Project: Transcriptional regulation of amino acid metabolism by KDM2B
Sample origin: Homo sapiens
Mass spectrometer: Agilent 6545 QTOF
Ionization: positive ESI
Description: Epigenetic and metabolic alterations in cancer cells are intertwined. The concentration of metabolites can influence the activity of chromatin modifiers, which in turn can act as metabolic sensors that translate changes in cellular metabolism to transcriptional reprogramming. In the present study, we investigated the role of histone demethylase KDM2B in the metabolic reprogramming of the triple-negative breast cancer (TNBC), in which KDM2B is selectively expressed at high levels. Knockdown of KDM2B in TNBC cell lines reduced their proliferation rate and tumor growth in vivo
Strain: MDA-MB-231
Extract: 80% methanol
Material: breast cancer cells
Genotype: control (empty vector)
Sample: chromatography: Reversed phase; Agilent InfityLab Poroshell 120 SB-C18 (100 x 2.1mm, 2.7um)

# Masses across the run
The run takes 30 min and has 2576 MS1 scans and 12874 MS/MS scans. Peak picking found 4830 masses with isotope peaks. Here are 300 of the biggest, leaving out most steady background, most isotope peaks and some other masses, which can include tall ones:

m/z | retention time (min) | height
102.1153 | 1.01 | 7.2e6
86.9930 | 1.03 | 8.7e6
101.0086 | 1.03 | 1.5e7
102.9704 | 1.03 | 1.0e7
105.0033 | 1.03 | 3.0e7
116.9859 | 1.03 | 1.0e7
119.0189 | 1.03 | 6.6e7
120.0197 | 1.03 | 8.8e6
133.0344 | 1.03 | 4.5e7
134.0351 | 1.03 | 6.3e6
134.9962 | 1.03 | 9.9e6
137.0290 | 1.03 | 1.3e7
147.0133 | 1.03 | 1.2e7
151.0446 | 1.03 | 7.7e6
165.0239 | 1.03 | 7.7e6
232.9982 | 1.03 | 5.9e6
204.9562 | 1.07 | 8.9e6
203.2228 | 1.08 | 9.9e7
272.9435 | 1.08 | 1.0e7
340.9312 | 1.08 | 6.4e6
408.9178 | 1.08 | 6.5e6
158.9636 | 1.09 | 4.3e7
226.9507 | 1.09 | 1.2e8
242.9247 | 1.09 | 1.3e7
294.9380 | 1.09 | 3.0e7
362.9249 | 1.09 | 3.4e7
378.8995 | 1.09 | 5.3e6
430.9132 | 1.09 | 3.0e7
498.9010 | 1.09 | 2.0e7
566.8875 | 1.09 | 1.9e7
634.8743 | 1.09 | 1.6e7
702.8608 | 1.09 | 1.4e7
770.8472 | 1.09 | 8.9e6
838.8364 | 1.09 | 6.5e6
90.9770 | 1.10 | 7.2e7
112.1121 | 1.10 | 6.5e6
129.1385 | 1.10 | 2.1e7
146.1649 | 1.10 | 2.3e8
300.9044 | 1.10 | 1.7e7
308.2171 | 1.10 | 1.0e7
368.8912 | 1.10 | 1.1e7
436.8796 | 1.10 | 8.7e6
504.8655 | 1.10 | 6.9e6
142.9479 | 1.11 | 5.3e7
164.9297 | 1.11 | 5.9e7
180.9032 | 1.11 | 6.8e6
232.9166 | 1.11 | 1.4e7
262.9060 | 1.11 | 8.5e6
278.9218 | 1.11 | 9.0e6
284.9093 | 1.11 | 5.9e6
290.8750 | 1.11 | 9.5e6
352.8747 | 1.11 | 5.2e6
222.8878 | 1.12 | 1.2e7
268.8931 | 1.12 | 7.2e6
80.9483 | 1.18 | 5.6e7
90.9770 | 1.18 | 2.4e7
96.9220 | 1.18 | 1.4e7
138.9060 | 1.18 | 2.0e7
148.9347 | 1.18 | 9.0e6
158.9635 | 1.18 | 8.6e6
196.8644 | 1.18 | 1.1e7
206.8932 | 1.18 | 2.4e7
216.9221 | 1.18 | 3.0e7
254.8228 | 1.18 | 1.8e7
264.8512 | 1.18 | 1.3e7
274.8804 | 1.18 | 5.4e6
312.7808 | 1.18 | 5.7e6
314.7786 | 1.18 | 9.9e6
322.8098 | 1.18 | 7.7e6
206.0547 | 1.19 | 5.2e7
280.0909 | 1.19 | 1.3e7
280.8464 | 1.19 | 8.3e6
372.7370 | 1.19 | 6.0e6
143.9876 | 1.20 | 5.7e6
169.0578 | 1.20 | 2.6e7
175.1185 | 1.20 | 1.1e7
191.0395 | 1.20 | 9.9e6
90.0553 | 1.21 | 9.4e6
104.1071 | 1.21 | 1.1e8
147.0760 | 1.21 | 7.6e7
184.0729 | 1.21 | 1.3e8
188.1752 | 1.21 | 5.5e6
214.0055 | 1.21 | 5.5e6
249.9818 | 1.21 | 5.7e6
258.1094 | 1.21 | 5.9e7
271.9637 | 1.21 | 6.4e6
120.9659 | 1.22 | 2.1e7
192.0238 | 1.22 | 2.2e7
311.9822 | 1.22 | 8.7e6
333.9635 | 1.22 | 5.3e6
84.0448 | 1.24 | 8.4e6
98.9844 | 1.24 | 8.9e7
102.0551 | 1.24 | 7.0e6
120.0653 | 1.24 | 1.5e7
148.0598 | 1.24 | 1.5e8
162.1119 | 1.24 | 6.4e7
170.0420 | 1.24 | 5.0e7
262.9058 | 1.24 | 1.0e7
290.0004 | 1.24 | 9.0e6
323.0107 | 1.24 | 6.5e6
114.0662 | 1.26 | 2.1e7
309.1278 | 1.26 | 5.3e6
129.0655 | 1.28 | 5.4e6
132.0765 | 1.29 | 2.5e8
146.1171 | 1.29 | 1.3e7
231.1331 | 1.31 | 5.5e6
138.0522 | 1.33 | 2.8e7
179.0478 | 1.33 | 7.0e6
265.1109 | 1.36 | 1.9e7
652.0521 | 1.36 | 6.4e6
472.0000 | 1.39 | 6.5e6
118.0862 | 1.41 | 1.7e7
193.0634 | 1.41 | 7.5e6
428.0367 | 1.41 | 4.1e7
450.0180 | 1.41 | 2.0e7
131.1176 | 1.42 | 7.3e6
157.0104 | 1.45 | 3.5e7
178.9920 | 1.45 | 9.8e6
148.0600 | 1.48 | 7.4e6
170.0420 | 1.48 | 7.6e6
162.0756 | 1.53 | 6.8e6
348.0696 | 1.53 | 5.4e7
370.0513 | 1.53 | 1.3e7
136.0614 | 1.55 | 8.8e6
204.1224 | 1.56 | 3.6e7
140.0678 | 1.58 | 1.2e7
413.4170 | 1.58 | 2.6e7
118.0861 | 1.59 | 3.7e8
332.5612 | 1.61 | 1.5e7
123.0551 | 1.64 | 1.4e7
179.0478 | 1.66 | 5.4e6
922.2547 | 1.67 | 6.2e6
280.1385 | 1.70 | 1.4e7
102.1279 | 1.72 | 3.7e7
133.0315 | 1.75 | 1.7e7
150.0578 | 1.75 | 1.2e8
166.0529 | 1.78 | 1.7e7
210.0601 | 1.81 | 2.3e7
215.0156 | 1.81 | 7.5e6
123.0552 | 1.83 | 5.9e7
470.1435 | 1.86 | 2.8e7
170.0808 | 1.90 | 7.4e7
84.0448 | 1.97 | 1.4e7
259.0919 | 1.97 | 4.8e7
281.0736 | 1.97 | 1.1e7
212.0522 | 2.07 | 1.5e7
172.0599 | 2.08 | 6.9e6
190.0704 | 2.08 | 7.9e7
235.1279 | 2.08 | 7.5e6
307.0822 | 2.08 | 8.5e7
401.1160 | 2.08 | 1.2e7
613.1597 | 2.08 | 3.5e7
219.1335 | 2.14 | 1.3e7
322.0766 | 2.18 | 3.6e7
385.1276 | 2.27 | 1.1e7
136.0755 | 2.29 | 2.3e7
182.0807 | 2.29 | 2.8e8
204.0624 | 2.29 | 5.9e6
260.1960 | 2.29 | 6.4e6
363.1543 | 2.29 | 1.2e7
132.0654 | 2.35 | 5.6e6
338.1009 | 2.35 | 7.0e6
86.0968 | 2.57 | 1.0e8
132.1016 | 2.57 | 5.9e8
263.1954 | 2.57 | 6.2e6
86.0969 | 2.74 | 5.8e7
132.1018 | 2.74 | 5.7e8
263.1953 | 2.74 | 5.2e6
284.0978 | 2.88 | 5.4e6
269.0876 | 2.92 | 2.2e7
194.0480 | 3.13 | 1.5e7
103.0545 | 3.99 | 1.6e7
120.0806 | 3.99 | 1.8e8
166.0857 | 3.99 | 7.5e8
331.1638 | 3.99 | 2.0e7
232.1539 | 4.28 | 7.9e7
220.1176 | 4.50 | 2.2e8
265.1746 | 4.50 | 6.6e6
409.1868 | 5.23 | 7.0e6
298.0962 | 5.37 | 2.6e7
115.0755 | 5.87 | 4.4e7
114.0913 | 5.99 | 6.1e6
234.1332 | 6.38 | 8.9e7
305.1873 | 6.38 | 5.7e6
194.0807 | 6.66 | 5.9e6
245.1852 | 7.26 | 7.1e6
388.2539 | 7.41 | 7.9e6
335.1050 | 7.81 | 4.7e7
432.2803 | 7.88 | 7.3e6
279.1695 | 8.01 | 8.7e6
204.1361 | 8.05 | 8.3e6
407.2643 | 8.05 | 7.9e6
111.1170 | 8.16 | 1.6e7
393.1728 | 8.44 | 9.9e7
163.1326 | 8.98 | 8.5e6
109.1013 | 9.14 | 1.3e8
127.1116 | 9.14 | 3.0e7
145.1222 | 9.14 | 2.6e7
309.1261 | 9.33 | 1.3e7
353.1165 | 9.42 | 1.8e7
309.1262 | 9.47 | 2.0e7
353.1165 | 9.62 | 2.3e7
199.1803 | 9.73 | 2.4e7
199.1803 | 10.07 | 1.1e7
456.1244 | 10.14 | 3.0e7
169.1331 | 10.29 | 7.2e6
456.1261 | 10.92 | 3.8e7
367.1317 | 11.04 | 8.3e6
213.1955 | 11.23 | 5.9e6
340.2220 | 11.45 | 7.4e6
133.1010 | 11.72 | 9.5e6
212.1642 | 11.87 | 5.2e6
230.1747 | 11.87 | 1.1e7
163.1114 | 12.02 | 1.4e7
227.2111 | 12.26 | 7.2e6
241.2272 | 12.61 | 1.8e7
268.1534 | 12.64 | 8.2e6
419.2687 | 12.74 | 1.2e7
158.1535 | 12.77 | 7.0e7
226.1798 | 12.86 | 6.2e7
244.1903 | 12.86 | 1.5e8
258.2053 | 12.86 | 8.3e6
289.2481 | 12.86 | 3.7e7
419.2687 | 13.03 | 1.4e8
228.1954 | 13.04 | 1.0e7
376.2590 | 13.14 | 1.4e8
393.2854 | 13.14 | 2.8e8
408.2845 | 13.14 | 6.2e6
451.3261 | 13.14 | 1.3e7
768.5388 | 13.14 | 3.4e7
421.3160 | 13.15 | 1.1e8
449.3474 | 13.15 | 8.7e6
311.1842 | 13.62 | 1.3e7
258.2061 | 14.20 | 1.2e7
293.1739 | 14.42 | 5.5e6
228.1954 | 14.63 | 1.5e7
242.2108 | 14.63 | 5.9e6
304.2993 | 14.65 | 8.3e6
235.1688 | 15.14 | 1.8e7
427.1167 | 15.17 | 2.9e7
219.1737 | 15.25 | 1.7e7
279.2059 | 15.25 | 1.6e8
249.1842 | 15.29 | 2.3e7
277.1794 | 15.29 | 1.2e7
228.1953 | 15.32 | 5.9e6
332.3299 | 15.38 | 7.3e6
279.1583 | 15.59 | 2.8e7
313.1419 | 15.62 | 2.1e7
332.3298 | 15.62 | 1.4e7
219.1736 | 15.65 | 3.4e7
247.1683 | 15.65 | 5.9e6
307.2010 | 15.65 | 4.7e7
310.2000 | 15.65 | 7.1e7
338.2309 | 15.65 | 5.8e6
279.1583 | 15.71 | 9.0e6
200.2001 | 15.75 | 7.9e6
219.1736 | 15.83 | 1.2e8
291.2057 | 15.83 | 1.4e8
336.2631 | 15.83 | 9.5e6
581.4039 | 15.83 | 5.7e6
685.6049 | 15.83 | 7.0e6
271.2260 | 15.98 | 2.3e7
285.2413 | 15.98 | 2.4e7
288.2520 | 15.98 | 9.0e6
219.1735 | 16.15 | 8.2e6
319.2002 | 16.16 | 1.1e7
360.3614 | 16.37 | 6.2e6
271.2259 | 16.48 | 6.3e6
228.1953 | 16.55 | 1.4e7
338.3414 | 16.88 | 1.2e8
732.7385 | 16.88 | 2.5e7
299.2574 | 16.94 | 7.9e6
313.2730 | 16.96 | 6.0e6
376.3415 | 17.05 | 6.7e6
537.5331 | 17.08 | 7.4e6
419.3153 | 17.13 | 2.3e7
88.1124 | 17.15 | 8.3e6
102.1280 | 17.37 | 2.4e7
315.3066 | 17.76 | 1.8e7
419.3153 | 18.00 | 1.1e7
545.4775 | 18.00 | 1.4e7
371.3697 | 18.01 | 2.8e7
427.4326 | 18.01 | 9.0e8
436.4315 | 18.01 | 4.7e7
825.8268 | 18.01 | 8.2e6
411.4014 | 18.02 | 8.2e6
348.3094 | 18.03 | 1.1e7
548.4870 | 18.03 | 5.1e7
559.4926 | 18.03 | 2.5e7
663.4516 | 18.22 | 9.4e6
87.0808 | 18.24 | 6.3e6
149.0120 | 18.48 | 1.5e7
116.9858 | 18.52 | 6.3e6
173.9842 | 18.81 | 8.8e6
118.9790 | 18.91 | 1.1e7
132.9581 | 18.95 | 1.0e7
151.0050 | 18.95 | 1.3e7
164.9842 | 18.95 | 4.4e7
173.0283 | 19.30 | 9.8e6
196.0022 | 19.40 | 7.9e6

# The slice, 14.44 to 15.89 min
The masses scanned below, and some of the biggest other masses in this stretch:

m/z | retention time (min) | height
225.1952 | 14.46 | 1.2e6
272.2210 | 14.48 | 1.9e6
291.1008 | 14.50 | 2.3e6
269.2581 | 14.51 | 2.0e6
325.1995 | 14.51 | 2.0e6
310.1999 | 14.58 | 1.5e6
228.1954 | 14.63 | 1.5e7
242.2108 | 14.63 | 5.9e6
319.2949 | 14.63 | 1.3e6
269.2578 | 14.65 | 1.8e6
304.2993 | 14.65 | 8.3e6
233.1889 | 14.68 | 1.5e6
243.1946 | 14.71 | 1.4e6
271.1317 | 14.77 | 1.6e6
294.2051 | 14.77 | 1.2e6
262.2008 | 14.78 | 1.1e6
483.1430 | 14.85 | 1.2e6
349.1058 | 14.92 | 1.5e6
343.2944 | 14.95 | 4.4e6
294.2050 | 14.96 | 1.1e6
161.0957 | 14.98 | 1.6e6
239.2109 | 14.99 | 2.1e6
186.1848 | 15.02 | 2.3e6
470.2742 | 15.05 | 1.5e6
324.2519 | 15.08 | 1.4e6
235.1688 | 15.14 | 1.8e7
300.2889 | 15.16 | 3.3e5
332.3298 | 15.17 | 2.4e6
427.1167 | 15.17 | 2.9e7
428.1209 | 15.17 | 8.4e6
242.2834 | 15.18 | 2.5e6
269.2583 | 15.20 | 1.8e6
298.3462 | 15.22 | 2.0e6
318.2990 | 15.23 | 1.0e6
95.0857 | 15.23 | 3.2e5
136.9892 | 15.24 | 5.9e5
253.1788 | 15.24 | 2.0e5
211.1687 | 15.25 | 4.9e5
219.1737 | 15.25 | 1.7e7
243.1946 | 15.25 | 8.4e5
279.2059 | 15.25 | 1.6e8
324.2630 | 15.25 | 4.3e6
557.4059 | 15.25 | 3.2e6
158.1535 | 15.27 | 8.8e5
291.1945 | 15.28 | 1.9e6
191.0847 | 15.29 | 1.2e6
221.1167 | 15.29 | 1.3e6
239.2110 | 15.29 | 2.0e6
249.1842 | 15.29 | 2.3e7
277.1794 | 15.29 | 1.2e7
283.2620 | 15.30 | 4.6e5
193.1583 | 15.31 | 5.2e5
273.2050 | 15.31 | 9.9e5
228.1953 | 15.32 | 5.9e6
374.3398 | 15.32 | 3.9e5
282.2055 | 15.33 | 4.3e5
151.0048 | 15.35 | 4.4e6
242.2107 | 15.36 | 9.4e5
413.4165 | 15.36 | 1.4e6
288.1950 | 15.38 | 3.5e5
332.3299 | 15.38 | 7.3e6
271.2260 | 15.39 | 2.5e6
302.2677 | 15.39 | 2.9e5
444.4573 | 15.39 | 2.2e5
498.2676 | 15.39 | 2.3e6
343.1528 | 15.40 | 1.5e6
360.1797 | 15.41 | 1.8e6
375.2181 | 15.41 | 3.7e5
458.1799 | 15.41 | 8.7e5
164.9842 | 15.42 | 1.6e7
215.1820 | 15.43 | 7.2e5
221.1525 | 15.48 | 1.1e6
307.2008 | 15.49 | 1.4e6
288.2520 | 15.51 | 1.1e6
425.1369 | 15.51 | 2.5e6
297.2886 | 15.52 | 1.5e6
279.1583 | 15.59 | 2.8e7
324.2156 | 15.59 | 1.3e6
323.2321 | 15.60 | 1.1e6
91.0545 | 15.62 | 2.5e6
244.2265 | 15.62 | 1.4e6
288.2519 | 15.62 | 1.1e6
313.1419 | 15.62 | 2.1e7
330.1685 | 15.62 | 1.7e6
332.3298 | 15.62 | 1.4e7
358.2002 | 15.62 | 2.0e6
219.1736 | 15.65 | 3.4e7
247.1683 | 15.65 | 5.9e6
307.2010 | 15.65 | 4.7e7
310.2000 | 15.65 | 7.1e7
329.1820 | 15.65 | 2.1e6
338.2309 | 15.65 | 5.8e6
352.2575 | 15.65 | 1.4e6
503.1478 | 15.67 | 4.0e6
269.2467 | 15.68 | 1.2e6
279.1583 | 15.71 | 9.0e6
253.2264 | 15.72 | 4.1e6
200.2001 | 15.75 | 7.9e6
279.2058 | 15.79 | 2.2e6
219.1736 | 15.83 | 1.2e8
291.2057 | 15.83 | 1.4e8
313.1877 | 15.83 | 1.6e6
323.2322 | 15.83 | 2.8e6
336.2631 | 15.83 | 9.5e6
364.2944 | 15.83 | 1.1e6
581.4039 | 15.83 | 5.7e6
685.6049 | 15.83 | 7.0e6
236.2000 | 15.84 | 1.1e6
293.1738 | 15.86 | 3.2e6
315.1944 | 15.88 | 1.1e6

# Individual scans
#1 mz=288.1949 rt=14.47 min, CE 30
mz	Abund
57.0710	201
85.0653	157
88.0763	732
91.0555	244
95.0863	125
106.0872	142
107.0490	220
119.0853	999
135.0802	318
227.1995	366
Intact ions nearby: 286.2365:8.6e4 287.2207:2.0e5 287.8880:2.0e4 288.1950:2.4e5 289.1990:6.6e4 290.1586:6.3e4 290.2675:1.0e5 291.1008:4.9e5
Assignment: Composition C18H26NO2+; not identified further.
Annotated peaks:
57.0710 C4H9+
85.0653 C5H9O+
91.0555 C7H7+
95.0863 C7H11+
107.0490 C7H7O+
119.0853 C9H11+
135.0802 C9H11O+

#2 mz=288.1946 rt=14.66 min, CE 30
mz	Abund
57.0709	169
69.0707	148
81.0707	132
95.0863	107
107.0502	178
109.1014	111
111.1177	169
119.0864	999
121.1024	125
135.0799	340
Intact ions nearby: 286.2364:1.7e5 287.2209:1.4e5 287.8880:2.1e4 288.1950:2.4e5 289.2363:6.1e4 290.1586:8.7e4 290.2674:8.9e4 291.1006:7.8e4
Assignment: Ion C18H26NO2+, likely [M+NH4]+ of C18H22O2; structure open.
Candidates for C18H22O2 [M+NH4]+, with the chance of each:
Dicumyl peroxide, CC(C)(OOC(C)(C)c1ccccc1)c1ccccc1, p=16%
something else, p=84%
Annotated peaks:
57.0709 C4H9+
69.0707 C5H9+
81.0707 C6H9+
95.0863 C7H11+
107.0502 C7H7O+
109.1014 C8H13+
111.1177 C8H15+
119.0864 C9H11+
121.1024 C9H13+

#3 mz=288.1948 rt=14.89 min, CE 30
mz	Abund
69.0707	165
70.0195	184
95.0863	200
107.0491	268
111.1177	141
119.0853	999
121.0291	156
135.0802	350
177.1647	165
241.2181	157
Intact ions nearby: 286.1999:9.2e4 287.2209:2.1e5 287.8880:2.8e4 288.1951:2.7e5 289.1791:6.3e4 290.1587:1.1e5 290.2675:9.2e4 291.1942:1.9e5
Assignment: Ion C18H26NO2+, likely [M+NH4]+ of C18H22O2; structure open.
Candidates for C18H22O2 [M+NH4]+, with the chance of each:
Dicumyl peroxide, CC(C)(OOC(C)(C)c1ccccc1)c1ccccc1, p=15%
something else, p=85%
Annotated peaks:
69.0707 C5H9+
95.0863 C7H11+
107.0491 C7H7O+
111.1177 C8H15+
119.0853 C9H11+
121.0291 C7H5O2+
135.0802 C9H11O+
177.1647 C13H21+

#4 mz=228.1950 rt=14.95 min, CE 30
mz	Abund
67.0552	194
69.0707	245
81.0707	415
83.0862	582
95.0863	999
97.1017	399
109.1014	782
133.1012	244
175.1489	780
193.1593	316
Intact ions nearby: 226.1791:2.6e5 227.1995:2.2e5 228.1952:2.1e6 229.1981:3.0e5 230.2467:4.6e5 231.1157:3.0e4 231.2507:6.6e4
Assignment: Composition C13H26NO2+; not identified further. Class: Fatty Acyls.
Annotated peaks:
67.0552 C5H7+
69.0707 C5H9+
81.0707 C6H9+
83.0862 C6H11+
95.0863 C7H11+
97.1017 C7H13+
109.1014 C8H13+
133.1012 C10H13+
175.1489 C13H19+ (loss of 2 H2O + NH3)
193.1593 C13H21O+ (loss of H2O + NH3)

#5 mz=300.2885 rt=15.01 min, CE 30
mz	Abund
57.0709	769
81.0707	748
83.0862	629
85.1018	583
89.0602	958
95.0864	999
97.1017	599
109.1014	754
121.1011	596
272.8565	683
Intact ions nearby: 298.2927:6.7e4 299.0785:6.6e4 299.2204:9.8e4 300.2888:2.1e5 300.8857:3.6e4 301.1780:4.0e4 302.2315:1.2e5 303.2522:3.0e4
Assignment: Composition C18H38NO2+; not identified further.
Annotated peaks:
57.0709 C4H9+
81.0707 C6H9+
83.0862 C6H11+
85.1018 C6H13+
95.0864 C7H11+
97.1017 C7H13+
109.1014 C8H13+
121.1011 C9H13+

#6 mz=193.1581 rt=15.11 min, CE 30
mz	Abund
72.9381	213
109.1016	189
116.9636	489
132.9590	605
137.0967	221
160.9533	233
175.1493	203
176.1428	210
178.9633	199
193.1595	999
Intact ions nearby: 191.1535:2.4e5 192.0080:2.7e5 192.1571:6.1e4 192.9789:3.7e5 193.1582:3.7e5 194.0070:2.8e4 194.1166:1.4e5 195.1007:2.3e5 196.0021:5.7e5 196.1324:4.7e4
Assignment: Composition C13H21O+; not identified further. May be an in-source fragment. Some main peaks are unassigned, so the spectrum may be mixed.

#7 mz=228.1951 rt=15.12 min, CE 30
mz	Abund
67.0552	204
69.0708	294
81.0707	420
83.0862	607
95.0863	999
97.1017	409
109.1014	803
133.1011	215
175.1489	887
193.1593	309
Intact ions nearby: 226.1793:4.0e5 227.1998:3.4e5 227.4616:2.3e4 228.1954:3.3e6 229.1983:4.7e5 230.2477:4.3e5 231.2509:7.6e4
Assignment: Composition C13H26NO2+; not identified further. Class: Fatty Acyls.
Annotated peaks:
67.0552 C5H7+
69.0708 C5H9+
81.0707 C6H9+
83.0862 C6H11+
95.0863 C7H11+
97.1017 C7H13+
109.1014 C8H13+
133.1011 C10H13+
175.1489 C13H19+ (loss of 2 H2O + NH3)
193.1593 C13H21O+ (loss of H2O + NH3)

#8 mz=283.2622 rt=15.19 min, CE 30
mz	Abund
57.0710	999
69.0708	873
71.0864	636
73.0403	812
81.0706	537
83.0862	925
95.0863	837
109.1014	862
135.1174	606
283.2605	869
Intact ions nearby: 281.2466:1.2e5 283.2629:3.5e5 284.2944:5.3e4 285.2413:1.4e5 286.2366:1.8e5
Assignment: Low-mass fragments fit 109.1014 C8H13+, 95.0863 C7H11+, 83.0862 C6H11+, 81.0706 C6H9+, 73.0403 C2H5N2O+.

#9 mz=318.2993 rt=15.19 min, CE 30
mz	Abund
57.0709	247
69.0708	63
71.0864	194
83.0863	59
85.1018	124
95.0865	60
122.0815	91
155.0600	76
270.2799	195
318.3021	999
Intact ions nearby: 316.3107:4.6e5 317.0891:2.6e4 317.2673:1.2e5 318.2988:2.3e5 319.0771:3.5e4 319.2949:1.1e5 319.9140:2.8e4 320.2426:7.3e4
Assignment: Ion formula probably C18H40NO3+.
Annotated peaks:
57.0709 C4H9+
69.0708 C5H9+
71.0864 C5H11+
83.0863 C6H11+
85.1018 C6H13+
95.0865 C7H11+
122.0815 C4H12NO3+
270.2799 C17H36NO+ (loss of CH4O2)
318.3021 C18H40NO3+ (precursor)

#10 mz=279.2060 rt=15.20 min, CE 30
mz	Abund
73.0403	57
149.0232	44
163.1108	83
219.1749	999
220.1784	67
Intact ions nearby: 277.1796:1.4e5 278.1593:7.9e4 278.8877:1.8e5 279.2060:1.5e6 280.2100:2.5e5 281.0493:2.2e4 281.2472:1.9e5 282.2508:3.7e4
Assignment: Ion C16H27N2O2+, likely [M+H]+ of C16H26N2O2; structure open. Class: Benzene and substituted derivatives.
Annotated peaks:
73.0403 C2H5N2O+
219.1749 C15H23O+ (loss of CH4N2O)

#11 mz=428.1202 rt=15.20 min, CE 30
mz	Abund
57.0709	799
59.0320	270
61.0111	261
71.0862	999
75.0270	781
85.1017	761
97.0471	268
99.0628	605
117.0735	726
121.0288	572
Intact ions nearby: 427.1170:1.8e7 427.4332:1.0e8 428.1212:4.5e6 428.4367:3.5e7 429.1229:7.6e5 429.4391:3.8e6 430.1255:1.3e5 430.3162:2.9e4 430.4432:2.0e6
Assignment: Low-mass fragments fit 85.1017 C6H13+, 71.0862 C5H11+. The spectrum may be mixed.

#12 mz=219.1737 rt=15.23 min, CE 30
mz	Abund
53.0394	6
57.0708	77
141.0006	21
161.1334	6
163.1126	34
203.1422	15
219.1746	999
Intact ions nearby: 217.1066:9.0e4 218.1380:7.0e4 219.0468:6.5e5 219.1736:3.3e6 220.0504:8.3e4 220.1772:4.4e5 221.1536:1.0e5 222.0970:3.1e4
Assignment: Ion C15H23O+, likely [M+H]+ of C15H22O; structure open.
Candidates, with the chance of each:
3,5-Di-tert-butylbenzaldehyde, CC(C)(C)c1cc(C=O)cc(C(C)(C)C)c1 as [M+H]+, p=35%
3,5-Di-tert-butyl-4-hydroxybenzyl alcohol, CC(C)(C)c1cc(CO)cc(C(C)(C)C)c1O as [M+H-H2O]+, p=8%
something else, p=57%
Annotated peaks:
53.0394 C4H5+
57.0708 C4H9+
161.1334 C12H17+ (loss of C3H6O)
163.1126 C11H15O+ (loss of C4H8)
219.1746 C15H23O+ (precursor)

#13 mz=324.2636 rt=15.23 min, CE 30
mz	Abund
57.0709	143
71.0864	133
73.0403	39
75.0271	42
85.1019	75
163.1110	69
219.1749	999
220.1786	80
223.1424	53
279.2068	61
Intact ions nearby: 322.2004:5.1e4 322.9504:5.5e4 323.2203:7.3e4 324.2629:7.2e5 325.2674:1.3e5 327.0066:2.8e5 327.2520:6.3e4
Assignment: Ion formula probably C18H34N3O2+.
Annotated peaks:
57.0709 C4H9+
71.0864 C5H11+
85.1019 C6H13+
219.1749 C15H23O+
279.2068 C16H27N2O2+ (loss of C2H7N)

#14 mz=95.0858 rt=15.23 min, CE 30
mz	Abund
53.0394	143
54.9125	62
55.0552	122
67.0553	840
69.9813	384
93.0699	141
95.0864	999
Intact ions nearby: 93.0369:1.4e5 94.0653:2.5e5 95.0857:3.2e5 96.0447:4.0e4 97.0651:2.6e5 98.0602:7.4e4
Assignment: Mass differences fit C2H4 to 67.0553, C3H6 to 53.0394. Low-mass fragments fit 93.0699 C7H9+.

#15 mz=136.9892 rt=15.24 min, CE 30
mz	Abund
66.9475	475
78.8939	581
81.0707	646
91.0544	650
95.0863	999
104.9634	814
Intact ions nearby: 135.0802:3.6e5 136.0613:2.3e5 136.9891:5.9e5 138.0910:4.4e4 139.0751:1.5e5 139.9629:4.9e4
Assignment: Probably not a sample metabolite as such: iron adduct ion, FeC2H9O3+. A better scan would help confirm this.

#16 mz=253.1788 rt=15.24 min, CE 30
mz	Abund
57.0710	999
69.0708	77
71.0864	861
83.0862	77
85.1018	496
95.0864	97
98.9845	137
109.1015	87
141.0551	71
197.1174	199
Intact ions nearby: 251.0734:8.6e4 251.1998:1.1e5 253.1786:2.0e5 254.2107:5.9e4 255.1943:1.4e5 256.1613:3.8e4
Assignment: Ion C15H25O3+, likely [M+H]+ of C15H24O3; structure open.
Annotated peaks:
57.0710 C4H9+
69.0708 C5H9+
71.0864 C5H11+
83.0862 C6H11+
85.1018 C6H13+
95.0864 C7H11+
109.1015 C8H13+
141.0551 C7H9O3+
197.1174 C11H17O3+ (loss of C4H8)

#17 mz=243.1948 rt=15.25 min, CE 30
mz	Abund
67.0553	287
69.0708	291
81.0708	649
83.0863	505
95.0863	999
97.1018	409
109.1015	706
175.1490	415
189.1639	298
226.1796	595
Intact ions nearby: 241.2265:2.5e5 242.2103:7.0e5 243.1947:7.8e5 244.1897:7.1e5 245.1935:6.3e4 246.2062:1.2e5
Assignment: Ion C14H27O3+, likely [M+H]+ of C14H26O3; structure open.
Annotated peaks:
67.0553 C5H7+
69.0708 C5H9+
81.0708 C6H9+
83.0863 C6H11+
95.0863 C7H11+
97.1018 C7H13+
109.1015 C8H13+
175.1490 C13H19+
189.1639 C14H21+ (loss of 3 H2O)

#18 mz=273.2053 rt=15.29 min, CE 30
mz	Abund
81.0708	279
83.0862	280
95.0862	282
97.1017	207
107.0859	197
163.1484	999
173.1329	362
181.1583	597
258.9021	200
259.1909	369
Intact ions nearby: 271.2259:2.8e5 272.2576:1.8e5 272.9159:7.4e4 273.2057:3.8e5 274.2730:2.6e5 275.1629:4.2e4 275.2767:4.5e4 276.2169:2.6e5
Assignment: Ion C15H29O4+, likely [M+H]+ of C15H28O4; structure open. Class: Fatty Acyls.
Candidates for C15H28O4 [M+H]+, with the chance of each:
Dimethyl brassylate, COC(=O)CCCCCCCCCCCC(=O)OC, p=15%
something else, p=85%
Annotated peaks:
81.0708 C6H9+
83.0862 C6H11+
95.0862 C7H11+
97.1017 C7H13+
107.0859 C8H11+
163.1484 C12H19+
173.1329 C13H17+
259.1909 C14H27O4+ (loss of CH2)

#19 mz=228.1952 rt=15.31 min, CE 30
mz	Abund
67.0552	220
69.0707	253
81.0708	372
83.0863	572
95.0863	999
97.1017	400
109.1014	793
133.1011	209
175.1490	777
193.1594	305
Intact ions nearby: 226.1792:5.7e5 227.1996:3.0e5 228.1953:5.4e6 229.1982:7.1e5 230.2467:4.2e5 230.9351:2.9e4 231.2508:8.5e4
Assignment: Composition C13H26NO2+; not identified further. Class: Fatty Acyls.
Annotated peaks:
67.0552 C5H7+
69.0707 C5H9+
81.0708 C6H9+
83.0863 C6H11+
95.0863 C7H11+
97.1017 C7H13+
109.1014 C8H13+
133.1011 C10H13+
175.1490 C13H19+ (loss of 2 H2O + NH3)
193.1594 C13H21O+ (loss of H2O + NH3)

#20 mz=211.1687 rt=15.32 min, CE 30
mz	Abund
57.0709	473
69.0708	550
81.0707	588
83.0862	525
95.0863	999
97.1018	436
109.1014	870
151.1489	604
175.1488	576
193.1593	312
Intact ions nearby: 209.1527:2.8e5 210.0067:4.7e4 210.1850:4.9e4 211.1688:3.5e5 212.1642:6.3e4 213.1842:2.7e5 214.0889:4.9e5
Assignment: Composition C13H23O2+; not identified further.
Annotated peaks:
57.0709 C4H9+
69.0708 C5H9+
81.0707 C6H9+
83.0862 C6H11+
95.0863 C7H11+
97.1018 C7H13+
109.1014 C8H13+
151.1489 C11H19+ (loss of C2H4O2)
175.1488 C13H19+ (loss of 2 H2O)
193.1593 C13H21O+ (loss of H2O)

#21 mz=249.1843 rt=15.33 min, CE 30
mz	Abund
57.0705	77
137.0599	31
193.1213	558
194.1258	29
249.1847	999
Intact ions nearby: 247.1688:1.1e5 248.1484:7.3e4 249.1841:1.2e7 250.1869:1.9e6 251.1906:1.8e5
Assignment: Composition C16H25O2+; not identified further. A better scan would help confirm this.

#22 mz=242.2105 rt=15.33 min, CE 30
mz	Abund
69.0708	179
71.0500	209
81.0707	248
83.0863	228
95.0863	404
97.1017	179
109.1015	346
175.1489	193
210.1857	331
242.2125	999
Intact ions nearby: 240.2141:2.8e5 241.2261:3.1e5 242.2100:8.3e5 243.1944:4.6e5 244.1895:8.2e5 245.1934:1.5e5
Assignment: [M+H]+ of C14H27NO2; a weak lead is methyl (Z)-13-aminotridec-8-enoate, COC(=O)CCCCCCC=CCCCCN or something close to it.
Annotated peaks:
69.0708 C5H9+
71.0500 C4H7O+
81.0707 C6H9+
83.0863 C6H11+
95.0863 C7H11+
97.1017 C7H13+
109.1015 C8H13+
175.1489 C13H19+
210.1857 C13H24NO+ (loss of CH4O)
242.2125 C14H28NO2+ (precursor)

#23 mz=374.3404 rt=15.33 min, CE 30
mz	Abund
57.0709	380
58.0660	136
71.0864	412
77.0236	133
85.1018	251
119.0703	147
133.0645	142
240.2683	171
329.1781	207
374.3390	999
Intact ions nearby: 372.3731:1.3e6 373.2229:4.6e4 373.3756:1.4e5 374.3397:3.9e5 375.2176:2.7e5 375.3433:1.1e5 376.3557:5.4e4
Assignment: Low-mass fragments fit 119.0703 C5H11O3+, 85.1018 C6H13+, 77.0236 C2H5O3+.

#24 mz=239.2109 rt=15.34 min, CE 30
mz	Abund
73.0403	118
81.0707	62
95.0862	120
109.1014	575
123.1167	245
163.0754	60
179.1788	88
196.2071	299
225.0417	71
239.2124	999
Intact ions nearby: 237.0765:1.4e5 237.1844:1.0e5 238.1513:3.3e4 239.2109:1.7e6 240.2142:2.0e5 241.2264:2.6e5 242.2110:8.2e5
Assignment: Mass differences fit HNCO to 196.2071. Low-mass fragments fit 109.1014 C8H13+, 95.0862 C7H11+, 73.0403 C2H5N2O+.

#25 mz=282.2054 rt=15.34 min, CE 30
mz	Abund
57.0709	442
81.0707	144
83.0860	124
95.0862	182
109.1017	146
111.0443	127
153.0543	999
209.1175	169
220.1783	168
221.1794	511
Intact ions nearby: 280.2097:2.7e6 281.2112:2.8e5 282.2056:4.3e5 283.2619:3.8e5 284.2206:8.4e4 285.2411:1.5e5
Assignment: Ion C16H28NO3+, likely [M+NH4]+ of C16H24O3; structure open.
Annotated peaks:
57.0709 C4H9+
81.0707 C6H9+
83.0860 C6H11+
95.0862 C7H11+
109.1017 C8H13+
111.0443 C6H7O2+
153.0543 C8H9O3+
209.1175 C12H17O3+ (loss of C4H11N)

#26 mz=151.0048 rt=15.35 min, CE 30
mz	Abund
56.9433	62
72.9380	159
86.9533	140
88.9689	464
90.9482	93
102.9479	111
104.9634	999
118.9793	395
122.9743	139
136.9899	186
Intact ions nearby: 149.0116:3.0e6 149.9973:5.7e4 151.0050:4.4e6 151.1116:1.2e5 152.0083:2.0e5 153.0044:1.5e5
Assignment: Likely inorganic or metal-containing ion.

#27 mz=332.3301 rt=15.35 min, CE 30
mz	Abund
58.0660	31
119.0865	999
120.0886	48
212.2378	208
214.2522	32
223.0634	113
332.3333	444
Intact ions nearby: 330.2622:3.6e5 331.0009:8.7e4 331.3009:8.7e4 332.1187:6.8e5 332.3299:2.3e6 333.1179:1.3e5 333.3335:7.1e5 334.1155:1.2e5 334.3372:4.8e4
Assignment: Likely dodecyl-[(4-ethylphenyl)methyl]-dimethylazanium, CCCCCCCCCCCC[N+](C)(C)Cc1ccc(CC)cc1 or a close isomer (C23H42N, [M]+). Class: Benzene and substituted derivatives.
Annotated peaks:
119.0865 C9H11+
212.2378 C14H30N+
332.3333 C23H42N+ (precursor)

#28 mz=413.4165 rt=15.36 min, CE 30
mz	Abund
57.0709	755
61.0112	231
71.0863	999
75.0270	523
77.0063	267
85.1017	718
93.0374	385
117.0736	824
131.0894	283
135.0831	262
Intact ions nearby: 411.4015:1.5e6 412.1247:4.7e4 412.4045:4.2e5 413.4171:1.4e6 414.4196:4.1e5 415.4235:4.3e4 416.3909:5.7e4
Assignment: Low-mass fragments fit 85.1017 C6H13+, 71.0863 C5H11+.

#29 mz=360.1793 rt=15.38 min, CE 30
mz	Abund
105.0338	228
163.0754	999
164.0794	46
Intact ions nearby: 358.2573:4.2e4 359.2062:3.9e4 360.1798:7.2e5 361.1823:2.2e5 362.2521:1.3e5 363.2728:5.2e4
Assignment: [M+NH4]+ of C20H22O5; best candidate, uncertain: Di(propylene glycol) dibenzoate, CC(COCC(C)OC(=O)c1ccccc1)OC(=O)c1ccccc1. Class: Benzene and substituted derivatives.
Candidates for C20H22O5 [M+NH4]+, with the chance of each:
Di(propylene glycol) dibenzoate, CC(COCC(C)OC(=O)c1ccccc1)OC(=O)c1ccccc1, p=62%
2-(2-benzoyloxypropoxy)propyl benzoate, CC(COC(=O)c1ccccc1)OCC(C)OC(=O)c1ccccc1, p=14%
2-(1-benzoyloxypropan-2-yloxy)propyl benzoate, CC(COC(=O)c1ccccc1)OC(C)COC(=O)c1ccccc1, p=6%
3-(3-benzoyloxypropoxy)propyl benzoate, O=C(OCCCOCCCOC(=O)c1ccccc1)c1ccccc1, p=4%
something else, p=14%
Annotated peaks:
105.0338 C7H5O+
163.0754 C10H11O2+

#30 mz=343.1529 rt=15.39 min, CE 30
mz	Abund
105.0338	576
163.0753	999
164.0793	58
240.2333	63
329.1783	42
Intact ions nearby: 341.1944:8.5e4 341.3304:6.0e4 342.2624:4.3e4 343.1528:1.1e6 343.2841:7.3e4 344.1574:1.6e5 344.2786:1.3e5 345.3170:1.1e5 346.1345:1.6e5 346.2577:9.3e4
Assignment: Elutes with scan 29, and together they fit one molecule, C20H22O5, as [M+NH4]+ there and [M+H]+ here. [M+H]+ of C20H22O5; best candidate, uncertain: Di(propylene glycol) dibenzoate, CC(COCC(C)OC(=O)c1ccccc1)OC(=O)c1ccccc1. Class: Benzene and substituted derivatives.
Candidates for C20H22O5 [M+H]+, with the chance of each:
Di(propylene glycol) dibenzoate, CC(COCC(C)OC(=O)c1ccccc1)OC(=O)c1ccccc1, p=60%
2-(2-benzoyloxypropoxy)propyl benzoate, CC(COC(=O)c1ccccc1)OCC(C)OC(=O)c1ccccc1, p=11%
3-(3-benzoyloxypropoxy)propyl benzoate, O=C(OCCCOCCCOC(=O)c1ccccc1)c1ccccc1, p=10%
2-(1-benzoyloxypropan-2-yloxy)propyl benzoate, CC(COC(=O)c1ccccc1)OC(C)COC(=O)c1ccccc1, p=9%
something else, p=10%
Annotated peaks:
105.0338 C7H5O+
163.0753 C10H11O2+

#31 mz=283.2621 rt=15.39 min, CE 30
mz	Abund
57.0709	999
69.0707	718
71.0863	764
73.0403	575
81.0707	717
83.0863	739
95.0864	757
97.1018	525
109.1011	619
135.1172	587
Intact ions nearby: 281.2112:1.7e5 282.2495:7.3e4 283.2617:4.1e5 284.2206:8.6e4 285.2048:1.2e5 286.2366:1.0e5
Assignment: Composition C18H35O2+; not identified further. Class: Fatty Acyls.
Annotated peaks:
57.0709 C4H9+
69.0707 C5H9+
71.0863 C5H11+
81.0707 C6H9+
83.0863 C6H11+
95.0864 C7H11+
97.1018 C7H13+
109.1011 C8H13+
135.1172 C10H15+

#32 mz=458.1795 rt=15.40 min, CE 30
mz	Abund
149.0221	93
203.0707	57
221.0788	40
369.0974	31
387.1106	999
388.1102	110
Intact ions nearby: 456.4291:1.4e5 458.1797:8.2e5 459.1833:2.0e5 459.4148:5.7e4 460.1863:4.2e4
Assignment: Ion C24H28NO8+, likely [M+NH4]+ of C24H24O8; structure open.

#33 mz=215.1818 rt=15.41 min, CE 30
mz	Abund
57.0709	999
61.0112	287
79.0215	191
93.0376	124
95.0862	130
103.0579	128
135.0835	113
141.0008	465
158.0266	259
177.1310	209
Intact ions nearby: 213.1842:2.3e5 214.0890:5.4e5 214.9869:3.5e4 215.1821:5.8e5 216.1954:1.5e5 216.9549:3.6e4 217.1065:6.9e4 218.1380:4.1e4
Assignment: Low-mass fragments fit 95.0862 C7H11+.

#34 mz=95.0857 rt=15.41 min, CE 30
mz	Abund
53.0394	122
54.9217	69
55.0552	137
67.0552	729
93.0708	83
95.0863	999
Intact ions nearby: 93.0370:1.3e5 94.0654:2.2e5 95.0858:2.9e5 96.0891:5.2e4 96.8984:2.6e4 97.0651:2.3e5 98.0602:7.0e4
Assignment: Composition C7H11+; not identified further.
Annotated peaks:
53.0394 C4H5+ (loss of C3H6)
55.0552 C4H7+ (loss of C3H4)
67.0552 C5H7+ (loss of C2H4)
95.0863 C7H11+ (precursor)

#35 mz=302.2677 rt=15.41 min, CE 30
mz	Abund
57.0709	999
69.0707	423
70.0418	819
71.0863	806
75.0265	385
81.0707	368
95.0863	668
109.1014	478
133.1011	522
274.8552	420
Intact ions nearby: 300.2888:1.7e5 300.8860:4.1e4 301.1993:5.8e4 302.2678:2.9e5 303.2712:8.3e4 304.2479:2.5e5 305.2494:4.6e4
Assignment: Composition C17H36NO3+; not identified further. A better scan would help confirm this.
Annotated peaks:
57.0709 C4H9+
69.0707 C5H9+
71.0863 C5H11+
81.0707 C6H9+
95.0863 C7H11+
109.1014 C8H13+
133.1011 C10H13+

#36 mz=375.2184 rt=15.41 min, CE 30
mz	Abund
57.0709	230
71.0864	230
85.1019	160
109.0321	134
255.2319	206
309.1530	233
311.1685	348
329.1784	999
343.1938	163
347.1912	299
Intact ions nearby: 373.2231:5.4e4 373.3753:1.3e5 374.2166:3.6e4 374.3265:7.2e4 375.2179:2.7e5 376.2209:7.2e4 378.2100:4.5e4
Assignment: Mass differences fit CH4O to 343.1938, C2H6O to 329.1784. Low-mass fragments fit 85.1019 C6H13+.

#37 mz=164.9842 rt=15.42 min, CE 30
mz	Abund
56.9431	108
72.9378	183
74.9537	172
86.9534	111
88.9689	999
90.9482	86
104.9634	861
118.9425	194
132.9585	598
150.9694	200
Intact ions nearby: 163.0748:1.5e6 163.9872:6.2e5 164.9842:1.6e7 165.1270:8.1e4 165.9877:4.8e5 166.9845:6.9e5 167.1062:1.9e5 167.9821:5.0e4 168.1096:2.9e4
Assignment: Likely inorganic or metal-containing ion.

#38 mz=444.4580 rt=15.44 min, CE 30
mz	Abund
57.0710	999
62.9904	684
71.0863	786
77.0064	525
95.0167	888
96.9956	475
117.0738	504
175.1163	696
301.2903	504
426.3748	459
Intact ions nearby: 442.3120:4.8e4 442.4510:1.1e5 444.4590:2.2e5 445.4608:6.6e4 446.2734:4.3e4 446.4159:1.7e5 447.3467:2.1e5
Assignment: No annotation.

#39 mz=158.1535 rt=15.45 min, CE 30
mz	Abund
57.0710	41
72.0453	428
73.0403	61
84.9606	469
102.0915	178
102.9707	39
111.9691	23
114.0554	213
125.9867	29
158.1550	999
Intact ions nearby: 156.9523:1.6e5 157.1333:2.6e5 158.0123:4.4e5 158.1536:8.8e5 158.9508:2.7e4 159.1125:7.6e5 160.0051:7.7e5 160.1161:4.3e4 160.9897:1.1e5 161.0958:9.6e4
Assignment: Ion C9H20NO+, likely [M+H]+ of C9H19NO; structure open.

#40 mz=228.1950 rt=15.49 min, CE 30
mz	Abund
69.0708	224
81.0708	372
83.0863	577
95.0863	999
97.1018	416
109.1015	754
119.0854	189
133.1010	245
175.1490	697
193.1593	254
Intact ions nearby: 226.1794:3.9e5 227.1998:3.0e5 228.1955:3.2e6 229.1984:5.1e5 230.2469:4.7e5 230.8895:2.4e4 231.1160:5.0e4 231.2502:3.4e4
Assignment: Composition C13H26NO2+; not identified further. Class: Fatty Acyls.
Annotated peaks:
69.0708 C5H9+
81.0708 C6H9+
83.0863 C6H11+
95.0863 C7H11+
97.1018 C7H13+
109.1015 C8H13+
119.0854 C9H11+
133.1010 C10H13+
175.1490 C13H19+ (loss of 2 H2O + NH3)
193.1593 C13H21O+ (loss of H2O + NH3)

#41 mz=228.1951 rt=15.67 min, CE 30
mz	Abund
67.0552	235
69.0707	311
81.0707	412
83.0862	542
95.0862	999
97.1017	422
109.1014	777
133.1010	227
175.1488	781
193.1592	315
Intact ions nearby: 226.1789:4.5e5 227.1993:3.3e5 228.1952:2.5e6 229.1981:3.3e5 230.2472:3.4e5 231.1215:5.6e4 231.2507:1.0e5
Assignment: Composition C13H26NO2+; not identified further. Class: Fatty Acyls.
Annotated peaks:
67.0552 C5H7+
69.0707 C5H9+
81.0707 C6H9+
83.0862 C6H11+
95.0862 C7H11+
97.1017 C7H13+
109.1014 C8H13+
133.1010 C10H13+
175.1488 C13H19+ (loss of 2 H2O + NH3)
193.1592 C13H21O+ (loss of H2O + NH3)

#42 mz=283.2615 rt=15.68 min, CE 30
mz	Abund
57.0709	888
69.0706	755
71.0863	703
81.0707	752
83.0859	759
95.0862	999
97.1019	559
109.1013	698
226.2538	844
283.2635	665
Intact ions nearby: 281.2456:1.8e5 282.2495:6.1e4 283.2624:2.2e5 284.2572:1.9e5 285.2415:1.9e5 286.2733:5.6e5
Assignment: Composition C18H35O2+; not identified further. Class: Fatty Acyls.
Annotated peaks:
57.0709 C4H9+
69.0706 C5H9+
71.0863 C5H11+
81.0707 C6H9+
83.0859 C6H11+
95.0862 C7H11+
97.1019 C7H13+
109.1013 C8H13+
283.2635 C18H35O2+ (precursor)

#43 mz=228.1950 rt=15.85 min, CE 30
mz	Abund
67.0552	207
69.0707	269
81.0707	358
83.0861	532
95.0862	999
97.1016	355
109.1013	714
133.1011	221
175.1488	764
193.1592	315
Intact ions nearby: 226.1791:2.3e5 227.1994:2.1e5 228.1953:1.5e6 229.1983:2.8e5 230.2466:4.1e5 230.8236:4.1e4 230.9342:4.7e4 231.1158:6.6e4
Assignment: Composition C13H26NO2+; not identified further. Class: Fatty Acyls.
Annotated peaks:
67.0552 C5H7+
69.0707 C5H9+
81.0707 C6H9+
83.0861 C6H11+
95.0862 C7H11+
97.1016 C7H13+
109.1013 C8H13+
133.1011 C10H13+
175.1488 C13H19+ (loss of 2 H2O + NH3)
193.1592 C13H21O+ (loss of H2O + NH3)

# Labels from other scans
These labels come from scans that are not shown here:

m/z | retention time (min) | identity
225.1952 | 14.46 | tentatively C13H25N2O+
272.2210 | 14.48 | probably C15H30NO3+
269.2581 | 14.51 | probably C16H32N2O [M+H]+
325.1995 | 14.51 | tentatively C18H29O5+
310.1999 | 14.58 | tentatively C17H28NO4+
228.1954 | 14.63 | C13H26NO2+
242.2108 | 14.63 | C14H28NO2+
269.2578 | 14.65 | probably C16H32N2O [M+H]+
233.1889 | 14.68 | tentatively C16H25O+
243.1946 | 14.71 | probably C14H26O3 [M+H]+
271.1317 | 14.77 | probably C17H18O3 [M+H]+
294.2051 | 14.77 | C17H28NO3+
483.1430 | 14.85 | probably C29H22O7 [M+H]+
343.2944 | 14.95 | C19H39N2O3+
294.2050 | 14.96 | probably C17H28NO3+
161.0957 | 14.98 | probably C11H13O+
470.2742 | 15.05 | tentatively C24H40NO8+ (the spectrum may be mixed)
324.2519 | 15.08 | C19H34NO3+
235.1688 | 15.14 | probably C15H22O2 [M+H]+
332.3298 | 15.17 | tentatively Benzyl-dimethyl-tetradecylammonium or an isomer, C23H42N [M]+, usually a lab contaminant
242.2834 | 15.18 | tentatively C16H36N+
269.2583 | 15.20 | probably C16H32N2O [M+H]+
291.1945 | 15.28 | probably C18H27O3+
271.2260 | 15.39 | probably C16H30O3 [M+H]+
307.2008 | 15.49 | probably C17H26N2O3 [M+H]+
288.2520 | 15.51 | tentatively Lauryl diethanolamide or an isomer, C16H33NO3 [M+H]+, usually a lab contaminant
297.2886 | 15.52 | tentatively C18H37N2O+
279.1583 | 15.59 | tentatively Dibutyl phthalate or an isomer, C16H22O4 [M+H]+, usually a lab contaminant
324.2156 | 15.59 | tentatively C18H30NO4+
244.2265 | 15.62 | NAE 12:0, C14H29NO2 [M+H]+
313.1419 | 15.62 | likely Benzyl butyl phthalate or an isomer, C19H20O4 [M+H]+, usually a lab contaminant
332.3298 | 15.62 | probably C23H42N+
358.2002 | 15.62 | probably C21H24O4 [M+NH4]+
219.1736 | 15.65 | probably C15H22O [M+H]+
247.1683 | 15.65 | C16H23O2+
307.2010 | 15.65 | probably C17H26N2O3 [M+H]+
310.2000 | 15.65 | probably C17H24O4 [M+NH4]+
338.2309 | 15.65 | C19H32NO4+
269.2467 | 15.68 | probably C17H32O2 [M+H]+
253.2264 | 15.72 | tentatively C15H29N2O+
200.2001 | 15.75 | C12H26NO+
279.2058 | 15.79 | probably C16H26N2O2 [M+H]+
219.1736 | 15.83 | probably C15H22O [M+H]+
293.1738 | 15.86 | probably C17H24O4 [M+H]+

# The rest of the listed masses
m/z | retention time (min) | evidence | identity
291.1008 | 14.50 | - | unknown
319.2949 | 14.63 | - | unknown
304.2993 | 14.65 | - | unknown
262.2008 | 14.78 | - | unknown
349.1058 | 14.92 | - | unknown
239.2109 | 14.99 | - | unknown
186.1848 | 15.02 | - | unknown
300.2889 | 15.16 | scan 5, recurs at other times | C18H38NO2+ (perhaps background, or a peak's tail)
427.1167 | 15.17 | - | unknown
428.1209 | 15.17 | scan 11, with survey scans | probably an isotope peak of 427.1167
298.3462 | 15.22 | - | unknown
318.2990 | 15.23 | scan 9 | tentatively C18H40NO3+
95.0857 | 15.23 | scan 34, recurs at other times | C7H11+ (perhaps background, or a peak's tail)
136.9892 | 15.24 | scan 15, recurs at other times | probably an iron adduct ion (perhaps background, or a peak's tail)
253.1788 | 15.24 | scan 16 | probably C15H24O3 [M+H]+
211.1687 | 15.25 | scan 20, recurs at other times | C13H23O2+ (perhaps background, or a peak's tail)
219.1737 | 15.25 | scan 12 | probably C15H22O [M+H]+
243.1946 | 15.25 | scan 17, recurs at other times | probably C14H26O3 [M+H]+ (perhaps background, or a peak's tail)
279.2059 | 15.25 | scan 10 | probably C16H26N2O2 [M+H]+
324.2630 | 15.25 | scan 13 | tentatively C18H34N3O2+
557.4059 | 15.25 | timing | probably [2M+H]+ of the molecule that gives 279.2059 (C16H26N2O2)
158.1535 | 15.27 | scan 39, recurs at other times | probably C9H19NO [M+H]+ (perhaps background, or a peak's tail)
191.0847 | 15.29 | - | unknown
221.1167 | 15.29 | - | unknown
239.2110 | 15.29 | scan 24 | unknown
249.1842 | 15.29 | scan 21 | probably C16H25O2+
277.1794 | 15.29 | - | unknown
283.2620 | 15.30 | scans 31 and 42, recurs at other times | C18H35O2+ (perhaps background, or a peak's tail)
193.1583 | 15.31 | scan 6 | probably C13H21O+ (the spectrum may be mixed)
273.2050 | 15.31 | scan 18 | probably C15H28O4 [M+H]+
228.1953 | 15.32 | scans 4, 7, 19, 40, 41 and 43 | C13H26NO2+
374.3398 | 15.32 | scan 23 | unknown
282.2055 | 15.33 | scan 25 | probably C16H24O3 [M+NH4]+
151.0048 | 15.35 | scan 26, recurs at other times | probably an inorganic or metal-containing ion (perhaps background, or a peak's tail)
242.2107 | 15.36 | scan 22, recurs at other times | tentatively methyl (Z)-13-aminotridec-8-enoate or an isomer, C14H27NO2 [M+H]+ (perhaps background, or a peak's tail)
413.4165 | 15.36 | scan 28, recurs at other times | unknown (perhaps background, or a peak's tail)
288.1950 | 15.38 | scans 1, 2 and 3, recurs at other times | probably C18H22O2 [M+NH4]+ (perhaps background, or a peak's tail)
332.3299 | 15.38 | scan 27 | likely dodecyl-[(4-ethylphenyl)methyl]-dimethylazanium or an isomer, C23H42N [M]+, usually a lab contaminant
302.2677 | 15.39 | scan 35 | probably C17H36NO3+
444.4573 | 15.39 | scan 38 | unknown
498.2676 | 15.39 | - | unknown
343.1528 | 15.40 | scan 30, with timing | probably [M+H]+ of the molecule that gives 360.1797 (tentatively Di(propylene glycol) dibenzoate), usually a lab contaminant
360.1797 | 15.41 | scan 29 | tentatively Di(propylene glycol) dibenzoate, C20H22O5 [M+NH4]+, usually a lab contaminant
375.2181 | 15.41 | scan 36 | unknown
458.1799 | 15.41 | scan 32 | probably C24H24O8 [M+NH4]+
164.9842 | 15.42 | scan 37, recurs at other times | probably an inorganic or metal-containing ion (perhaps background, or a peak's tail)
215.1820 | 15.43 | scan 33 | unknown
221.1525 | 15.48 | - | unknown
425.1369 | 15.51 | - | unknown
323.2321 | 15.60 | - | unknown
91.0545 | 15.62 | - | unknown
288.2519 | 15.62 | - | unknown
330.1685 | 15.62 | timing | probably [M+NH4]+ of the molecule that gives 313.1419 (likely Benzyl butyl phthalate or an isomer), usually a lab contaminant
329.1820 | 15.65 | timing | probably [M+Na]+ of the molecule that gives 307.2010 (C17H26N2O3)
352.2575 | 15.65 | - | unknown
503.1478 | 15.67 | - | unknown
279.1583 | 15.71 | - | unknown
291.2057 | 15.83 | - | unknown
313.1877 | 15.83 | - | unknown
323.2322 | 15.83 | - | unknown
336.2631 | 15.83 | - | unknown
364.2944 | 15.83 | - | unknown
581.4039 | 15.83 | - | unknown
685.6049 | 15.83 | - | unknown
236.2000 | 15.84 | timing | probably [M+NH4]+ of the molecule that gives 219.1736 (C15H22O)
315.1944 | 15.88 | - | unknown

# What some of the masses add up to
- At 15.25 min, 2 masses probably come from one molecule, C16H26N2O2: 279.2059 [M+H]+ and 557.4059 [2M+H]+.
- At 15.41 min, 2 masses probably come from one molecule, tentatively Di(propylene glycol) dibenzoate (C20H22O5), usually a lab contaminant: 360.1797 [M+NH4]+ and 343.1528 [M+H]+.
- At 15.62 min, 2 masses probably come from one molecule, likely Benzyl butyl phthalate or an isomer (C19H20O4), usually a lab contaminant: 313.1419 [M+H]+ and 330.1685 [M+NH4]+.
- At 15.65 min, 2 masses probably come from one molecule, C17H26N2O3: 307.2010 [M+H]+ and 329.1820 [M+Na]+.
- At 15.83 min, 2 masses probably come from one molecule, C15H22O: 219.1736 [M+H]+ and 236.2000 [M+NH4]+.